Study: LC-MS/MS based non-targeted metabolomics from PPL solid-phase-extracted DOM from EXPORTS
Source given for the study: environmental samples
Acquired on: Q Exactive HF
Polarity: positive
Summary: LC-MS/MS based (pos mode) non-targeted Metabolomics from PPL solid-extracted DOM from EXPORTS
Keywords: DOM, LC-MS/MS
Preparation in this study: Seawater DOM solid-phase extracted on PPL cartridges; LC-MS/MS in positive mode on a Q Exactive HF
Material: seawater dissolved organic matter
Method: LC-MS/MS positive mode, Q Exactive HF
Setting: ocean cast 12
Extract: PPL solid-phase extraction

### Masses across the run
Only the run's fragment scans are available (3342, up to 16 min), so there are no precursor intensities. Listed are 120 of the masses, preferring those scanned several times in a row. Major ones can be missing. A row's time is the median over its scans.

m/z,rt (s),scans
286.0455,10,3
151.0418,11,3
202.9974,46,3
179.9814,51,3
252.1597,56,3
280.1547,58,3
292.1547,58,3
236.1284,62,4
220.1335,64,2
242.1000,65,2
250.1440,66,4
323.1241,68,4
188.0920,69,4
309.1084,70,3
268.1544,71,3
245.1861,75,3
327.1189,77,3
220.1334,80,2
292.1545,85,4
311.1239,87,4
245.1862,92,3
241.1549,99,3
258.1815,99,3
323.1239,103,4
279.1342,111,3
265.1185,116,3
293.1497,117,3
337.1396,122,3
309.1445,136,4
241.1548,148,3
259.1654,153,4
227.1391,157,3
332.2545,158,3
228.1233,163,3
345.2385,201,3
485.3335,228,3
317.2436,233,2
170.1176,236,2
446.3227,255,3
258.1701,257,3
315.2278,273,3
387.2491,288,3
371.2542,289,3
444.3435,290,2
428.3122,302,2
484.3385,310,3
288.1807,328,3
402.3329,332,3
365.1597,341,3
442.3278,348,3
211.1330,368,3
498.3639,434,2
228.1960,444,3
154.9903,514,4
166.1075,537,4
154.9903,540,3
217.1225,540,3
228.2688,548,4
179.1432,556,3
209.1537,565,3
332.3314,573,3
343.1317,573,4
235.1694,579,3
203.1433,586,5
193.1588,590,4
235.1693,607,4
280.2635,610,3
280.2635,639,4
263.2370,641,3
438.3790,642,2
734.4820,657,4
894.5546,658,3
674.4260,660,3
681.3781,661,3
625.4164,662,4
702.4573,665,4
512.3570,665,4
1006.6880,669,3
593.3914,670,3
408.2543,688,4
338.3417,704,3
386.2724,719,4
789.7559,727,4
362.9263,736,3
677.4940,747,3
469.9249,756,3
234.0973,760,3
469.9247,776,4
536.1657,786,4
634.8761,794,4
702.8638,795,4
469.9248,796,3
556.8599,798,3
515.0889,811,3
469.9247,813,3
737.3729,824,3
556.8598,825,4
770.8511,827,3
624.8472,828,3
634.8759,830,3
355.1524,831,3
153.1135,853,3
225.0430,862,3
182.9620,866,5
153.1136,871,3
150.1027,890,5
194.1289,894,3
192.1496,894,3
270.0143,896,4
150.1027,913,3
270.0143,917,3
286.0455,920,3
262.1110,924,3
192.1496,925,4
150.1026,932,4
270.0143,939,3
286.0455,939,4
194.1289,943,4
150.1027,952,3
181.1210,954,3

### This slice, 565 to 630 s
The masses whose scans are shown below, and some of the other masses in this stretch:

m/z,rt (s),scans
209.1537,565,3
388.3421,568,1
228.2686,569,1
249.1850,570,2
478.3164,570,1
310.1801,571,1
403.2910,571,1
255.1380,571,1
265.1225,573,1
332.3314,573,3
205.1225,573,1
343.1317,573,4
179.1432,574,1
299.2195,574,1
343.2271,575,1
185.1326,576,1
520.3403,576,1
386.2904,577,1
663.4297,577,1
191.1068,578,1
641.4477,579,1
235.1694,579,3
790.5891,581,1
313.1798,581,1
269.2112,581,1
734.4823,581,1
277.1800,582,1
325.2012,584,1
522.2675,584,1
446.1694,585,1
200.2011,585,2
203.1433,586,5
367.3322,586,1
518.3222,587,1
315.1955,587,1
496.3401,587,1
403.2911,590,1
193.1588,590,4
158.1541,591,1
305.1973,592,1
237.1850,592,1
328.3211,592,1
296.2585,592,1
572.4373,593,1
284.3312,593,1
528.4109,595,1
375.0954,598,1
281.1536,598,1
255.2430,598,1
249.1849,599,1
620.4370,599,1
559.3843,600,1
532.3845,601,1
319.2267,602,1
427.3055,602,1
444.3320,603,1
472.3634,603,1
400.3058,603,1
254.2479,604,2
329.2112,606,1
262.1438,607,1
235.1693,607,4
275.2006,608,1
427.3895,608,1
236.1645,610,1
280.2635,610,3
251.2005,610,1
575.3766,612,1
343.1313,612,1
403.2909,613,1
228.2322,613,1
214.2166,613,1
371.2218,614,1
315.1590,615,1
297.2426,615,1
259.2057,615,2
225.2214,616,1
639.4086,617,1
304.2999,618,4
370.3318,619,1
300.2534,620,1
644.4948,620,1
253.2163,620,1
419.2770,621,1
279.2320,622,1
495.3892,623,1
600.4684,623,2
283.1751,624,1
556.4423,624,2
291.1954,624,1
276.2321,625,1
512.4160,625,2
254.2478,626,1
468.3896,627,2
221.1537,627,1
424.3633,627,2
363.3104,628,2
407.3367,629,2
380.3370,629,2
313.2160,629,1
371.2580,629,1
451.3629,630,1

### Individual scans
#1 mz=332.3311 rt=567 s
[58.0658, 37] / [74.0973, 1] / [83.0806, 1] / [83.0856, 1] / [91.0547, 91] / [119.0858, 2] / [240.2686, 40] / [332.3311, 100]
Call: Ion formula C23H42N+; adduct and structure open. Likely class: Benzene and substituted derivatives.
Assigned peaks: 58.0658 C3H8N+; 91.0547 C7H7+; 240.2686 C16H34N+ loss of C7H8; 332.3311 C23H42N+ (precursor)

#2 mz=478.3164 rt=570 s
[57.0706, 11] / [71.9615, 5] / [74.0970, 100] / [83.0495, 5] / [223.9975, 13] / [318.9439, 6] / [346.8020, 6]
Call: Ion formula probably C27H44NO6+.
Assigned peaks: 57.0706 C4H9+; 74.0970 C4H12N+; 83.0495 C5H7O+
Structure candidates for C27H40O6 [M+NH4]+, most likely first: Hyperielliptone hb, CCC(C)C(=O)C1=C(O)C2(CC3C(CCC3(C)O)C(C)(O)C2)C(=O)C(C)(CC=C(C)C)C1=O: 0.10; something else: 0.90

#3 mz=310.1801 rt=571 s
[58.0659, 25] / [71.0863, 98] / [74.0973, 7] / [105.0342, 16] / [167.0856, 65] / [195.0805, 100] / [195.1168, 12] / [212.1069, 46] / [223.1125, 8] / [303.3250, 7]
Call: Ion formula probably C20H24NO2+.
Assigned peaks: 58.0659 C3H8N+; 71.0863 C5H11+; 74.0973 C4H12N+; 105.0342 C7H5O+; 167.0856 C13H11+; 195.0805 C14H11O+; 195.1168 C15H15+; 212.1069 C14H14NO+ loss of C6H10O; 223.1125 C16H15O+ loss of C4H9NO

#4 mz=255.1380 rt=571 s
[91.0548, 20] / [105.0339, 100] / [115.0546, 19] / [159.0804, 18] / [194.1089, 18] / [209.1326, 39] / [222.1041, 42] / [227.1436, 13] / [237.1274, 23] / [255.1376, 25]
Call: Ion formula C17H19O2+; adduct and structure open.
Assigned peaks: 91.0548 C7H7+; 105.0339 C7H5O+; 115.0546 C9H7+; 159.0804 C11H11O+ loss of C6H8O; 194.1089 C15H14+•; 209.1326 C16H17+ loss of CH2O2; 222.1041 C16H14O+•; 227.1436 C16H19O+ loss of CO; 237.1274 C17H17O+ loss of H2O; 255.1376 C17H19O2+ (precursor)

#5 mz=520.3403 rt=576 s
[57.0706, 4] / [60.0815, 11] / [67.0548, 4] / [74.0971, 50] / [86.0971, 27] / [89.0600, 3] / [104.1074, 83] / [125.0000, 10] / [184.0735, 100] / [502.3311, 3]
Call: Fragments are those of a lysophosphatidylcholine. Mass fits LPC 18:2, C26H50NO7P, as [M+H]+.
Assigned peaks: 60.0815 C3H10N+; 74.0971 C4H12N+; 86.0971 C5H12N+; 104.1074 C5H14NO+; 125.0000 C2H6O4P+; 184.0735 C5H15NO4P+

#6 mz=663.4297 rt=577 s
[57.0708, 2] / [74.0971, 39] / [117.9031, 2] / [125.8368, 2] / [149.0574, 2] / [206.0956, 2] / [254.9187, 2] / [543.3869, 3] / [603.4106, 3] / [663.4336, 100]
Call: Ion formula probably C32H64NaO12+. This ion alone may not settle the call.

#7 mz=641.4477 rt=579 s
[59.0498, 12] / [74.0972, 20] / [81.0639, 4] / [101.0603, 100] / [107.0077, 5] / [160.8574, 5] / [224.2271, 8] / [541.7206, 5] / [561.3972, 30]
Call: Ion formula probably C32H65O12+. This ion alone may not settle the call.
Assigned peaks: 59.0498 C3H7O+; 101.0603 C5H9O2+

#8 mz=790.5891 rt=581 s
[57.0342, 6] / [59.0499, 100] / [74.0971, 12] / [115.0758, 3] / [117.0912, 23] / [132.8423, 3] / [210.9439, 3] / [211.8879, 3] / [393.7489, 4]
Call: Likely CC(O)COC(C)COC(C)COC(C)COC(C)COC(C)COC(C)COC(C)COC(C)COC(C)COC(C)COC(C)COC(C)CO (C39H80O14, [M+NH4]+). Likely class: Organooxygen compounds.
Assigned peaks: 57.0342 C3H5O+; 59.0499 C3H7O+; 117.0912 C6H13O2+
Structure candidates for C39H80O14 [M+NH4]+, most likely first: CC(O)COC(C)COC(C)COC(C)COC(C)COC(C)COC(C)COC(C)COC(C)COC(C)COC(C)COC(C)COC(C)CO: 0.75; something else: 0.25

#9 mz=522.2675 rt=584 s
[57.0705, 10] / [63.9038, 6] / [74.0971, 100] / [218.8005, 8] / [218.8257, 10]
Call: Low-mass fragments fit 74.0971 C4H12N+, 57.0705 C4H9+. Tentative formulas, best first: C25H41NNaO9+, score 0.29.

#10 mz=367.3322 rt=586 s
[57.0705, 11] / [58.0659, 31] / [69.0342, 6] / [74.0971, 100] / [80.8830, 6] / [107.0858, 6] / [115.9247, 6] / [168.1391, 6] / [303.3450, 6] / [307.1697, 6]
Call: Ion formula probably C22H43N2O2+.
Assigned peaks: 57.0705 C4H9+; 58.0659 C3H8N+; 69.0342 C4H5O+; 74.0971 C4H12N+; 107.0858 C8H11+; 168.1391 C10H18NO+

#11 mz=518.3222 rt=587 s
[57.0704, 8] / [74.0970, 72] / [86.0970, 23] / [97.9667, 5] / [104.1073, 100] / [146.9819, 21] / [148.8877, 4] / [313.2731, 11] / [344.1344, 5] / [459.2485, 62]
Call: [M+Na]+ of C24H50NO7P. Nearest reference: LPC 16:0; the fit is partial. Compound class: lysophosphatidylcholine.
Assigned peaks: 86.0970 C5H12N+; 104.1073 C5H14NO+; 146.9819 C2H5NaO4P+; 459.2485 C21H41NaO7P+ loss of C3H9N

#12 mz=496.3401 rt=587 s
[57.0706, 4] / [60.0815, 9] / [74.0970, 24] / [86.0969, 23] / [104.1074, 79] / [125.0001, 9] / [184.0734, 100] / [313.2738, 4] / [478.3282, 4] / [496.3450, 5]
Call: Comes out with scan 11, and the two masses fit one molecule, C24H50NO7P, as [M+Na]+ there and [M+H]+ here. Lipid: LPC 16:0 (C24H50NO7P, [M+H]+). The spectrum gives chain length, not branching or attachment site.
Assigned peaks: 60.0815 C3H10N+; 74.0970 C4H12N+; 86.0969 C5H12N+; 104.1074 C5H14NO+; 125.0001 C2H6O4P+; 184.0734 C5H15NO4P+; 496.3450 C24H51NO7P+ (precursor)

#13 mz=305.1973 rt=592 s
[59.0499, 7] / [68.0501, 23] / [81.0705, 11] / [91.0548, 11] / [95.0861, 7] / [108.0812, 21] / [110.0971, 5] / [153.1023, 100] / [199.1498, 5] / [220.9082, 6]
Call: Ion formula probably C16H25N4O2+.
Assigned peaks: 59.0499 C3H7O+; 68.0501 C4H6N+; 81.0705 C6H9+; 91.0548 C7H7+; 95.0861 C7H11+; 108.0812 C7H10N+; 110.0971 C7H12N+; 153.1023 C8H13N2O+

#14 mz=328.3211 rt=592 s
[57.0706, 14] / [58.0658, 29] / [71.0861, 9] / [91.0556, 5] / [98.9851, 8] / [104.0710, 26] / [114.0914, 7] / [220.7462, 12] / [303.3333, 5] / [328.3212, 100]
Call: [M+H]+ of C20H41NO2; probably carboxymethyl-hexadecyl-dimethylazanium, CCCCCCCCCCCCCCCC[N+](C)(C)CC(=O)[O-] or a near isomer. Likely class: Carboxylic acids and derivatives.
Assigned peaks: 57.0706 C4H9+; 58.0658 C3H8N+; 71.0861 C5H11+; 104.0710 C4H10NO2+; 114.0914 C6H12NO+; 328.3212 C20H42NO2+ (precursor)

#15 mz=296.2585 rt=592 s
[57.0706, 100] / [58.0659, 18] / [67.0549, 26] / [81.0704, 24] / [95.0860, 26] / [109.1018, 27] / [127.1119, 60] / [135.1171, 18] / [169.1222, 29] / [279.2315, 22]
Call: Ion formula C18H34NO2+; adduct and structure open.
Assigned peaks: 57.0706 C4H9+; 58.0659 C3H8N+; 67.0549 C5H7+; 81.0704 C6H9+; 95.0860 C7H11+; 109.1018 C8H13+; 127.1119 C8H15O+; 135.1171 C10H15+; 169.1222 C10H17O2+

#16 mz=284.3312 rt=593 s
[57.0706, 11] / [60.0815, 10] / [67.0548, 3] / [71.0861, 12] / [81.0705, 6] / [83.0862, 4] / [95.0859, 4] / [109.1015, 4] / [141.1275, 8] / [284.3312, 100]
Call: Ion formula probably C19H42N+. This spectrum alone may not be enough to confirm it.
Assigned peaks: 57.0706 C4H9+; 71.0861 C5H11+; 83.0862 C6H11+; 284.3312 C19H42N+ (precursor)

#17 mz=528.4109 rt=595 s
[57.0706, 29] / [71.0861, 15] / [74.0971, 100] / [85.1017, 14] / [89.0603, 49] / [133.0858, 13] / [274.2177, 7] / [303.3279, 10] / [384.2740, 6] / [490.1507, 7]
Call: Ion formula C26H58NO9+; adduct and structure open. Likely class: Organooxygen compounds.
Assigned peaks: 57.0706 C4H9+; 71.0861 C5H11+; 85.1017 C6H13+; 89.0603 C4H9O2+; 133.0858 C6H13O3+; 274.2177 C18H28NO+

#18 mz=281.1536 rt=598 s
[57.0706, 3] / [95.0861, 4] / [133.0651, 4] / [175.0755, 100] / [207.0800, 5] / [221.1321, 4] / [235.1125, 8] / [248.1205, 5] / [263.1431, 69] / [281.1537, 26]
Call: Ion C19H21O2+, likely [M+H]+ of C19H20O2; structure open.
Assigned peaks: 133.0651 C9H9O+; 175.0755 C11H11O2+; 235.1125 C17H15O+ loss of C2H6O; 263.1431 C19H19O+ loss of H2O; 281.1537 C19H21O2+ (precursor)

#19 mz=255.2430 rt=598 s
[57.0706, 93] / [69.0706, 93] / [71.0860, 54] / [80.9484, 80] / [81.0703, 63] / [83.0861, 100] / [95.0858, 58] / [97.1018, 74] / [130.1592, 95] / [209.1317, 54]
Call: Low-mass fragments fit 130.1592 C8H20N+, 97.1018 C7H13+, 95.0858 C7H11+, 83.0861 C6H11+, 81.0703 C6H9+, 71.0860 C5H11+, 69.0706 C5H9+. Tentative formulas, best first: C15H31N2O+, score 0.40.

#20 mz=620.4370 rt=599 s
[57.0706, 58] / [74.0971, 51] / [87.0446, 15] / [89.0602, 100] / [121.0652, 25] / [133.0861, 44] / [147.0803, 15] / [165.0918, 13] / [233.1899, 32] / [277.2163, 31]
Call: Ion formula C32H62NO10+; adduct and structure open.
Assigned peaks: 57.0706 C4H9+; 87.0446 C4H7O2+; 89.0602 C4H9O2+; 121.0652 C8H9O+; 133.0861 C6H13O3+; 147.0803 C10H11O+; 165.0918 C10H13O2+; 233.1899 C16H25O+; 277.2163 C18H29O2+

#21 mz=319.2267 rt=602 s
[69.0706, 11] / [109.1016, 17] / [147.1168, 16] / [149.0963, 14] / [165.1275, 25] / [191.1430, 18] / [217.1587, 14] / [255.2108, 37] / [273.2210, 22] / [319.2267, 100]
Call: Ion C20H31O3+, likely [M+H]+ of C20H30O3; structure open. Likely class: Prenol lipids.
Assigned peaks: 69.0706 C5H9+; 109.1016 C8H13+; 147.1168 C11H15+; 149.0963 C10H13O+; 165.1275 C11H17O+; 191.1430 C13H19O+; 217.1587 C15H21O+; 255.2108 C19H27+ loss of CH2O2 + H2O; 319.2267 C20H31O3+ (precursor)

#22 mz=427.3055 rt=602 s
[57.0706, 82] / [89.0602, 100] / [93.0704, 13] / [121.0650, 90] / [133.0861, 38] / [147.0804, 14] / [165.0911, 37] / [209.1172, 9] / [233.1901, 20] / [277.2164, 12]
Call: Tentatively CC(C)(C)CC(C)(C)c1ccc(OCCOCCOCCOCCOCCO)cc1 (C24H42O6, [M+H]+). Likely class: Benzene and substituted derivatives.
Assigned peaks: 57.0706 C4H9+; 93.0704 C7H9+; 121.0650 C8H9O+; 147.0804 C10H11O+; 165.0911 C10H13O2+; 209.1172 C12H17O3+; 233.1901 C16H25O+; 277.2164 C18H29O2+
Structure candidates for C24H42O6 [M+H]+, most likely first: CC(C)(C)CC(C)(C)c1ccc(OCCOCCOCCOCCOCCO)cc1: 0.69; something else: 0.31

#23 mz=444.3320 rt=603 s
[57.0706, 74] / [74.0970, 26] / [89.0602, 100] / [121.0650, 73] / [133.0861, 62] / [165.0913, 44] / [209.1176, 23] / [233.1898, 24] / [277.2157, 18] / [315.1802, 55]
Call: Elutes with scan 22, and the two masses fit one molecule, C24H42O6, as [M+H]+ there and [M+NH4]+ here. That would make the ion C24H46NO6+.
Assigned peaks: 57.0706 C4H9+; 121.0650 C8H9O+; 165.0913 C10H13O2+; 209.1176 C12H17O3+

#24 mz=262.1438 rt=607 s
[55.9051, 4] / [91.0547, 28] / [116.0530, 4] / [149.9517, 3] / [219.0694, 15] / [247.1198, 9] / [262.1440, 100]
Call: Ion formula probably C15H20NO3+.

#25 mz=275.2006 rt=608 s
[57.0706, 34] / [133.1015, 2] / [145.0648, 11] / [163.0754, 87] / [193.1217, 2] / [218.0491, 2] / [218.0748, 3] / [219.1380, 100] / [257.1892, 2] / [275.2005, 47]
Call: Ion formula C18H27O2+; adduct and structure open. Likely class: Benzene and substituted derivatives.
Assigned peaks: 57.0706 C4H9+; 145.0648 C10H9O+; 163.0754 C10H11O2+; 219.1380 C14H19O2+ loss of C4H8; 275.2005 C18H27O2+ (precursor)

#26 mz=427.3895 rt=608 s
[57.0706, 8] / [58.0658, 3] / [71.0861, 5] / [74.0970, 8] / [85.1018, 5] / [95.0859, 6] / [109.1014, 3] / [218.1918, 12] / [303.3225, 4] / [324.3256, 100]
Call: Ion formula C25H51N2O3+; adduct and structure open.

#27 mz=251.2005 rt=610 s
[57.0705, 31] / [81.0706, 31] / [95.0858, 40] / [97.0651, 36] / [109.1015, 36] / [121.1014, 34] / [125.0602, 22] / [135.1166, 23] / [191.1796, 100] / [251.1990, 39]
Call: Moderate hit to Sclareolide, CC1(C)CCCC2(C)C1CCC1(C)OC(=O)CC12; C16H26O2 as [M+H]+. The formula is firmer than the structure. Compound class: Organoheterocyclic compounds > Naphthofurans.
Assigned peaks: 57.0705 C4H9+; 81.0706 C6H9+; 95.0858 C7H11+; 97.0651 C6H9O+; 109.1015 C8H13+; 121.1014 C9H13+; 135.1166 C10H15+; 191.1796 C14H23+ loss of C2H4O2; 251.1990 C16H27O2+ (precursor)

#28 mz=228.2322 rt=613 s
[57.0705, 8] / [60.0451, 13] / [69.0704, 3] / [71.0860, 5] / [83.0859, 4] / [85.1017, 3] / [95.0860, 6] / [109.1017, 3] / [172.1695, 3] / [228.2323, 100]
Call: Ion formula C14H30NO+; adduct and structure open.
Assigned peaks: 57.0705 C4H9+; 60.0451 C2H6NO+; 69.0704 C5H9+; 71.0860 C5H11+; 83.0859 C6H11+; 85.1017 C6H13+; 95.0860 C7H11+; 109.1017 C8H13+; 172.1695 C10H22NO+ loss of C4H8; 228.2323 C14H30NO+ (precursor)
Structure candidates for C14H29NO [M+H]+, most likely first: N-dodecylacetamide, CCCCCCCCCCCCNC(C)=O: 0.12; something else: 0.88

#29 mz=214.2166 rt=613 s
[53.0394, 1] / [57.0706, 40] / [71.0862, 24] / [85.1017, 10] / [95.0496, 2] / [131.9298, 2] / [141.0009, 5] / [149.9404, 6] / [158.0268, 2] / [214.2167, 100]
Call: Ion formula C13H28NO+; adduct and structure open.
Assigned peaks: 57.0706 C4H9+; 71.0862 C5H11+; 85.1017 C6H13+; 214.2167 C13H28NO+ (precursor)

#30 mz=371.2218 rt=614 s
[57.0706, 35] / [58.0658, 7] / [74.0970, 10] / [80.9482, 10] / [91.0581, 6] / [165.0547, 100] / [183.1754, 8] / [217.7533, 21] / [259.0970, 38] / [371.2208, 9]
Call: Ion C23H31O4+, likely [M+H]+ of C23H30O4; structure open.
Assigned peaks: 57.0706 C4H9+; 165.0547 C9H9O3+; 183.1754 C12H23O+; 259.0970 C15H15O4+; 371.2208 C23H31O4+ (precursor)
Structure candidates for C23H30O4 [M+H]+, most likely first: COc1ccc(C(=O)c2cc(C(C)(C)C)c(O)c(C(C)(C)C)c2)cc1OC: 0.05; COc1ccc(C(=O)Oc2ccc(C(C)(C)C)cc2C(C)(C)C)cc1OC (in silico): 0.04; COc1ccc(OC)c(C(=O)c2cc(C(C)(C)C)c(O)c(C(C)(C)C)c2)c1 (in silico): 0.04; COc1ccc(C(=O)Oc2ccc(C(C)(C)CC(C)(C)C)cc2)cc1OC (in silico): 0.03; something else: 0.84

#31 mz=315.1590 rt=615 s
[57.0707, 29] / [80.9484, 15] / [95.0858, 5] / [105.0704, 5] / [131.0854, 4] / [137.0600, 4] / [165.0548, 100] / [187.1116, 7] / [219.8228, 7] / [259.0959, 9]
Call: Ion C19H23O4+, likely [M+H]+ of C19H22O4; structure open.
Assigned peaks: 57.0707 C4H9+; 95.0858 C7H11+; 105.0704 C8H9+; 131.0854 C10H11+; 137.0600 C8H9O2+; 165.0548 C9H9O3+; 187.1116 C13H15O+

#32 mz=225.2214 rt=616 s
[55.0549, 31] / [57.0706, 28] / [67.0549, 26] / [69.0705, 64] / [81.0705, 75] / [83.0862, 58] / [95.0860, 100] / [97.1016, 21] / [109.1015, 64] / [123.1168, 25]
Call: Ion formula C15H29O+; adduct and structure open.
Assigned peaks: 55.0549 C4H7+; 57.0706 C4H9+; 67.0549 C5H7+; 69.0705 C5H9+; 81.0705 C6H9+; 83.0862 C6H11+; 95.0860 C7H11+; 97.1016 C7H13+; 109.1015 C8H13+; 123.1168 C9H15+

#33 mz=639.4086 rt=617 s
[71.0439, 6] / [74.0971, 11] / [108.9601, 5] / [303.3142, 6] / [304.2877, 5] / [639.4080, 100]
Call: Ion formula C33H60NaO10+; adduct and structure open. This ion alone may not settle the call.

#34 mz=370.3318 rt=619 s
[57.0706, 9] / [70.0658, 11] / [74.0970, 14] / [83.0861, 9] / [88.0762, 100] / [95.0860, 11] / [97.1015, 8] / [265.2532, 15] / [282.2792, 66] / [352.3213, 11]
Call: Ion formula C22H44NO3+; adduct and structure open.
Assigned peaks: 57.0706 C4H9+; 70.0658 C4H8N+; 74.0970 C4H12N+; 83.0861 C6H11+; 88.0762 C4H10NO+; 95.0860 C7H11+; 97.1015 C7H13+; 265.2532 C18H33O+; 282.2792 C18H36NO+ loss of C4H8O2; 352.3213 C22H42NO2+ loss of H2O

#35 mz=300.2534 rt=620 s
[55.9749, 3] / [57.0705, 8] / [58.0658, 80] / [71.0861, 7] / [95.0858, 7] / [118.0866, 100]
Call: Ion C17H34NO3+, likely [M+H]+ of C17H33NO3; structure open.
Assigned peaks: 57.0705 C4H9+; 58.0658 C3H8N+; 71.0861 C5H11+; 95.0858 C7H11+; 118.0866 C5H12NO2+

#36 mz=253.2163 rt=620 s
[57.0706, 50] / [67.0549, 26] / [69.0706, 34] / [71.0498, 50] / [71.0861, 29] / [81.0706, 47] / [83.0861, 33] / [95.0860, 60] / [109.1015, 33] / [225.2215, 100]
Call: Ion formula C16H29O2+; adduct and structure open. Likely class: Fatty Acyls.
Assigned peaks: 57.0706 C4H9+; 67.0549 C5H7+; 69.0706 C5H9+; 71.0498 C4H7O+; 71.0861 C5H11+; 81.0706 C6H9+; 83.0861 C6H11+; 95.0860 C7H11+; 109.1015 C8H13+; 225.2215 C15H29O+ loss of CO

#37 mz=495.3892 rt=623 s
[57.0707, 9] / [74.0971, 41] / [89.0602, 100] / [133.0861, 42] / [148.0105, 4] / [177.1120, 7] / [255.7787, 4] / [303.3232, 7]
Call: Ion C26H55O8+, likely [M+H]+ of C26H54O8; structure open. Likely class: Organooxygen compounds.
Assigned peaks: 57.0707 C4H9+; 89.0602 C4H9O2+; 133.0861 C6H13O3+; 177.1120 C8H17O4+
Structure candidates for C26H54O8 [M+H]+, most likely first: Dodecylheptaglycol, CCCCCCCCCCCCOCCOCCOCCOCCOCCOCCOCCO: 0.48; something else: 0.52

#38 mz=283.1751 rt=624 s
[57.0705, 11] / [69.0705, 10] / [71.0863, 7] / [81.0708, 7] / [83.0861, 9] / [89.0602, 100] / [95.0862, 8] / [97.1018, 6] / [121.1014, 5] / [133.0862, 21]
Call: C12H26O7, seen as [M+H]+; assigned to Hexaethylene glycol, OCCOCCOCCOCCOCCOCCO. Likely class: Organooxygen compounds.
Assigned peaks: 57.0705 C4H9+; 69.0705 C5H9+; 71.0863 C5H11+; 81.0708 C6H9+; 83.0861 C6H11+; 89.0602 C4H9O2+ (piece *CCOCCO); 95.0862 C7H11+; 97.1018 C7H13+; 121.1014 C9H13+; 133.0862 C6H13O3+ (piece *CCOCCOCCO)
Structure candidates for C12H26O7 [M+H]+, most likely first: Hexaethylene glycol, OCCOCCOCCOCCOCCOCCO: 0.92; something else: 0.08

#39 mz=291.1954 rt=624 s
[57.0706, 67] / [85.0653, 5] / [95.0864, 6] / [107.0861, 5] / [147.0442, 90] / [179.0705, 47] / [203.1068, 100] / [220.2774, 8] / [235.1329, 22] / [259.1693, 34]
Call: Tentatively COC(=O)C=Cc1cc(C(C)(C)C)c(O)c(C(C)(C)C)c1 (C18H26O3, [M+H]+). Likely class: Cinnamic acids and derivatives.
Assigned peaks: 57.0706 C4H9+; 85.0653 C5H9O+; 95.0864 C7H11+; 107.0861 C8H11+; 147.0442 C9H7O2+; 179.0705 C10H11O3+; 203.1068 C13H15O2+ loss of C5H12O; 235.1329 C14H19O3+ loss of C4H8; 259.1693 C17H23O2+ loss of CH4O
Structure candidates for C18H26O3 [M+H]+, most likely first: COC(=O)C=Cc1cc(C(C)(C)C)c(O)c(C(C)(C)C)c1: 0.55; COC(=O)C=Cc1cc(C(C)(C)C)cc(C(C)(C)C)c1O: 0.09; something else: 0.36

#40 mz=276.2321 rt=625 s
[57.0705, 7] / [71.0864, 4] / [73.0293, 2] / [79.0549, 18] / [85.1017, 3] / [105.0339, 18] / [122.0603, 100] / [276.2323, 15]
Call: Ion C18H30NO+, likely [M+H]+ of C18H29NO; structure open. Likely class: Benzene and substituted derivatives.
Assigned peaks: 57.0705 C4H9+; 71.0864 C5H11+; 79.0549 C6H7+; 105.0339 C7H5O+; 122.0603 C7H8NO+; 276.2323 C18H30NO+ (precursor)

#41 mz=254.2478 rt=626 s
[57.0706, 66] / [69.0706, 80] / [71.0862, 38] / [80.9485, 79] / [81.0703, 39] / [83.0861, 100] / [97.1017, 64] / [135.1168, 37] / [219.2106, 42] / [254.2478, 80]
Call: Ion formula C16H32NO+; adduct and structure open.
Assigned peaks: 57.0706 C4H9+; 69.0706 C5H9+; 71.0862 C5H11+; 81.0703 C6H9+; 83.0861 C6H11+; 97.1017 C7H13+; 135.1168 C10H15+; 219.2106 C16H27+ loss of H2O + NH3; 254.2478 C16H32NO+ (precursor)

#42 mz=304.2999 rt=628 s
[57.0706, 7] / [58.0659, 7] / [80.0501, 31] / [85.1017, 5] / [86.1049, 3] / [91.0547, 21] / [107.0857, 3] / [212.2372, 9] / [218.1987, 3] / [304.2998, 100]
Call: Ion formula C21H38N+; adduct and structure open.
Assigned peaks: 57.0706 C4H9+; 58.0659 C3H8N+; 80.0501 C5H6N+; 85.1017 C6H13+; 91.0547 C7H7+; 107.0857 C8H11+; 212.2372 C14H30N+ loss of C7H8; 304.2998 C21H38N+ (precursor)
Structure candidates for C21H38N [M]+, most likely first: Cetylpyridinium, CCCCCCCCCCCCCCCC[n+]1ccccc1: 0.06; Benzododecinium, CCCCCCCCCCCC[N+](C)(C)Cc1ccccc1: 0.05; something else: 0.89

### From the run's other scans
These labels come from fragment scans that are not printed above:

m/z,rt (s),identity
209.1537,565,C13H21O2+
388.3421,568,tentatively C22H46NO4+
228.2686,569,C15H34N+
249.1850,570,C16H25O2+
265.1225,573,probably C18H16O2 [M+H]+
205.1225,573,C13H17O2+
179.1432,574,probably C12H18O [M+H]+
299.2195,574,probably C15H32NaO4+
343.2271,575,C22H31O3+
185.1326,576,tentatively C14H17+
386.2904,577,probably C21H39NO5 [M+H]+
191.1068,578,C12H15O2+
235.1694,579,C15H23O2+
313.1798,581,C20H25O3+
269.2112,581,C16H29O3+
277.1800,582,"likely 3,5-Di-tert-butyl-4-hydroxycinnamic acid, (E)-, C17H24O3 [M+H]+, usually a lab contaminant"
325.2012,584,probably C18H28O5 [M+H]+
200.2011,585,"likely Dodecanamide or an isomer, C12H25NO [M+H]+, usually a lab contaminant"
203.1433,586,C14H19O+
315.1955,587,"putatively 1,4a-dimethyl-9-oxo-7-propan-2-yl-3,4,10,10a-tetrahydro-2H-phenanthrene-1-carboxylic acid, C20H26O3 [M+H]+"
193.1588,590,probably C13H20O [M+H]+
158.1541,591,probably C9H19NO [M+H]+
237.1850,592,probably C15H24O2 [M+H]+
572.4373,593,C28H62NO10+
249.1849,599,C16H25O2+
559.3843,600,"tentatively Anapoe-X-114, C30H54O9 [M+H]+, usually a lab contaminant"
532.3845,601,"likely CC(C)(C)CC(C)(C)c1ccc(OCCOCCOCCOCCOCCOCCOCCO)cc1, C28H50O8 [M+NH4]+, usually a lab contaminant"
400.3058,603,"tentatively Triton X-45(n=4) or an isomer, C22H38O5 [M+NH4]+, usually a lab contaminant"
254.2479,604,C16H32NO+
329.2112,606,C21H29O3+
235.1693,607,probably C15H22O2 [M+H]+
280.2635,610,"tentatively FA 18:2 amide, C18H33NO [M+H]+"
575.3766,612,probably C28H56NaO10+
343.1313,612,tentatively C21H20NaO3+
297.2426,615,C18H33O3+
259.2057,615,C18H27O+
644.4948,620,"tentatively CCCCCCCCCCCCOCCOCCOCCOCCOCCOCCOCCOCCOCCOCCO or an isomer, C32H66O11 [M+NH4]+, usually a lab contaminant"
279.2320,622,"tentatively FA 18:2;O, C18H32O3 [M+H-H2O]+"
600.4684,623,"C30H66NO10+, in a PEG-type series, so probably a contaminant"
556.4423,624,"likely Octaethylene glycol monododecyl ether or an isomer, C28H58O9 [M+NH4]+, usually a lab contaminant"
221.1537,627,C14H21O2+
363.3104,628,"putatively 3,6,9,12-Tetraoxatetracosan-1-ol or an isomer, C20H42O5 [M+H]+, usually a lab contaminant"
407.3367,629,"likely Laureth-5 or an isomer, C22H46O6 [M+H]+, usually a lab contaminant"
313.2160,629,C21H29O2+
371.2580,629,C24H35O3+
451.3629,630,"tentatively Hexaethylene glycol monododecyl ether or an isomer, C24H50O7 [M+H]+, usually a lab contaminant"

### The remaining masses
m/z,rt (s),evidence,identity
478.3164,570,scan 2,tentatively C27H44NO6+
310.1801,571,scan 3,tentatively C20H24NO2+
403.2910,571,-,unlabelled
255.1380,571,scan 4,C17H19O2+
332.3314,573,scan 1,C23H42N+
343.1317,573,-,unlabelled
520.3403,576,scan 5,"LPC 18:2, C26H50NO7P [M+H]+"
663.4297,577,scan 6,tentatively C32H64NaO12+
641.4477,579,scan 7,tentatively C32H65O12+
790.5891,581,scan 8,"likely CC(O)COC(C)COC(C)COC(C)COC(C)COC(C)COC(C)COC(C)COC(C)COC(C)COC(C)COC(C)COC(C)CO, C39H80O14 [M+NH4]+, usually a lab contaminant"
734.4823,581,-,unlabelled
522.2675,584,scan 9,unlabelled
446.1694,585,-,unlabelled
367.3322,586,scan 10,tentatively C22H43N2O2+
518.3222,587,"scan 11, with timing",probably [M+Na]+ of the molecule that gives 496.3401 (LPC 16:0)
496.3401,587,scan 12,"LPC 16:0, C24H50NO7P [M+H]+"
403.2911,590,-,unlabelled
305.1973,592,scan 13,tentatively C16H25N4O2+
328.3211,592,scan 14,"likely carboxymethyl-hexadecyl-dimethylazanium or an isomer, C20H41NO2 [M+H]+, usually a lab contaminant"
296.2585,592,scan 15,C18H34NO2+
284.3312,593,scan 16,tentatively C19H42N+
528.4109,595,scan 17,C26H58NO9+
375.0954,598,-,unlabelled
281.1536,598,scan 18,probably C19H20O2 [M+H]+
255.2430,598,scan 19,unlabelled
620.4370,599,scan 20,C32H62NO10+
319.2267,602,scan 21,probably C20H30O3 [M+H]+
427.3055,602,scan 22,"tentatively CC(C)(C)CC(C)(C)c1ccc(OCCOCCOCCOCCOCCO)cc1, C24H42O6 [M+H]+, usually a lab contaminant"
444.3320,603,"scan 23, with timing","probably [M+NH4]+ of the molecule that gives 427.3055 (tentatively CC(C)(C)CC(C)(C)c1ccc(OCCOCCOCCOCCOCCO)cc1), usually a lab contaminant"
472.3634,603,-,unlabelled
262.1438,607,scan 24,tentatively C15H20NO3+
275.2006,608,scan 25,C18H27O2+
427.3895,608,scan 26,probably C25H51N2O3+
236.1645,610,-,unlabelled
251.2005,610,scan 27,"tentatively Sclareolide or an isomer, C16H26O2 [M+H]+"
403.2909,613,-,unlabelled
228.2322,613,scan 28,C14H30NO+
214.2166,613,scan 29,C13H28NO+
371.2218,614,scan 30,probably C23H30O4 [M+H]+
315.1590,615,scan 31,probably C19H22O4 [M+H]+
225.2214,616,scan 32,C15H29O+
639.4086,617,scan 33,probably C33H60NaO10+
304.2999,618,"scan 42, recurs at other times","C21H38N+ (perhaps background, or a peak's tail)"
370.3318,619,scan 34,C22H44NO3+
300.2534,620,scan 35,probably C17H33NO3 [M+H]+
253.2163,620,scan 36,C16H29O2+
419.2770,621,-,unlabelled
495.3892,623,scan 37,probably C26H54O8 [M+H]+
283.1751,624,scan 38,"Hexaethylene glycol, C12H26O7 [M+H]+, usually a lab contaminant"
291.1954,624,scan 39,"tentatively COC(=O)C=Cc1cc(C(C)(C)C)c(O)c(C(C)(C)C)c1, C18H26O3 [M+H]+, usually a lab contaminant"
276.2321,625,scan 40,probably C18H29NO [M+H]+
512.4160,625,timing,probably [M+NH4]+ of the molecule that gives 495.3892 (C26H54O8)
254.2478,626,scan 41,C16H32NO+
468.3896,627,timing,"probably [M+NH4]+ of the molecule that gives 451.3629 (tentatively Hexaethylene glycol monododecyl ether or an isomer), usually a lab contaminant"
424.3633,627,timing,"probably [M+NH4]+ of the molecule that gives 407.3367 (likely Laureth-5 or an isomer), usually a lab contaminant"
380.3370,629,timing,"probably [M+NH4]+ of the molecule that gives 363.3104 (putatively 3,6,9,12-Tetraoxatetracosan-1-ol or an isomer), usually a lab contaminant"

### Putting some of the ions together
- At 587 s, 2 masses probably come from one molecule, LPC 16:0 (C24H50NO7P): 496.3401 [M+H]+ and 518.3222 [M+Na]+.
- At 602 s, 2 masses probably come from one molecule, tentatively CC(C)(C)CC(C)(C)c1ccc(OCCOCCOCCOCCOCCO)cc1 (C24H42O6), usually a lab contaminant: 427.3055 [M+H]+ and 444.3320 [M+NH4]+.
- At 623 s, 2 masses probably come from one molecule, C26H54O8: 495.3892 [M+H]+ and 512.4160 [M+NH4]+.
- At 628 s, 2 masses probably come from one molecule, putatively 3,6,9,12-Tetraoxatetracosan-1-ol or an isomer (C20H42O5), usually a lab contaminant: 363.3104 [M+H]+ and 380.3370 [M+NH4]+.
- At 629 s, 2 masses probably come from one molecule, likely Laureth-5 or an isomer (C22H46O6), usually a lab contaminant: 407.3367 [M+H]+ and 424.3633 [M+NH4]+.
- At 630 s, 2 masses probably come from one molecule, tentatively Hexaethylene glycol monododecyl ether or an isomer (C24H50O7), usually a lab contaminant: 451.3629 [M+H]+ and 468.3896 [M+NH4]+.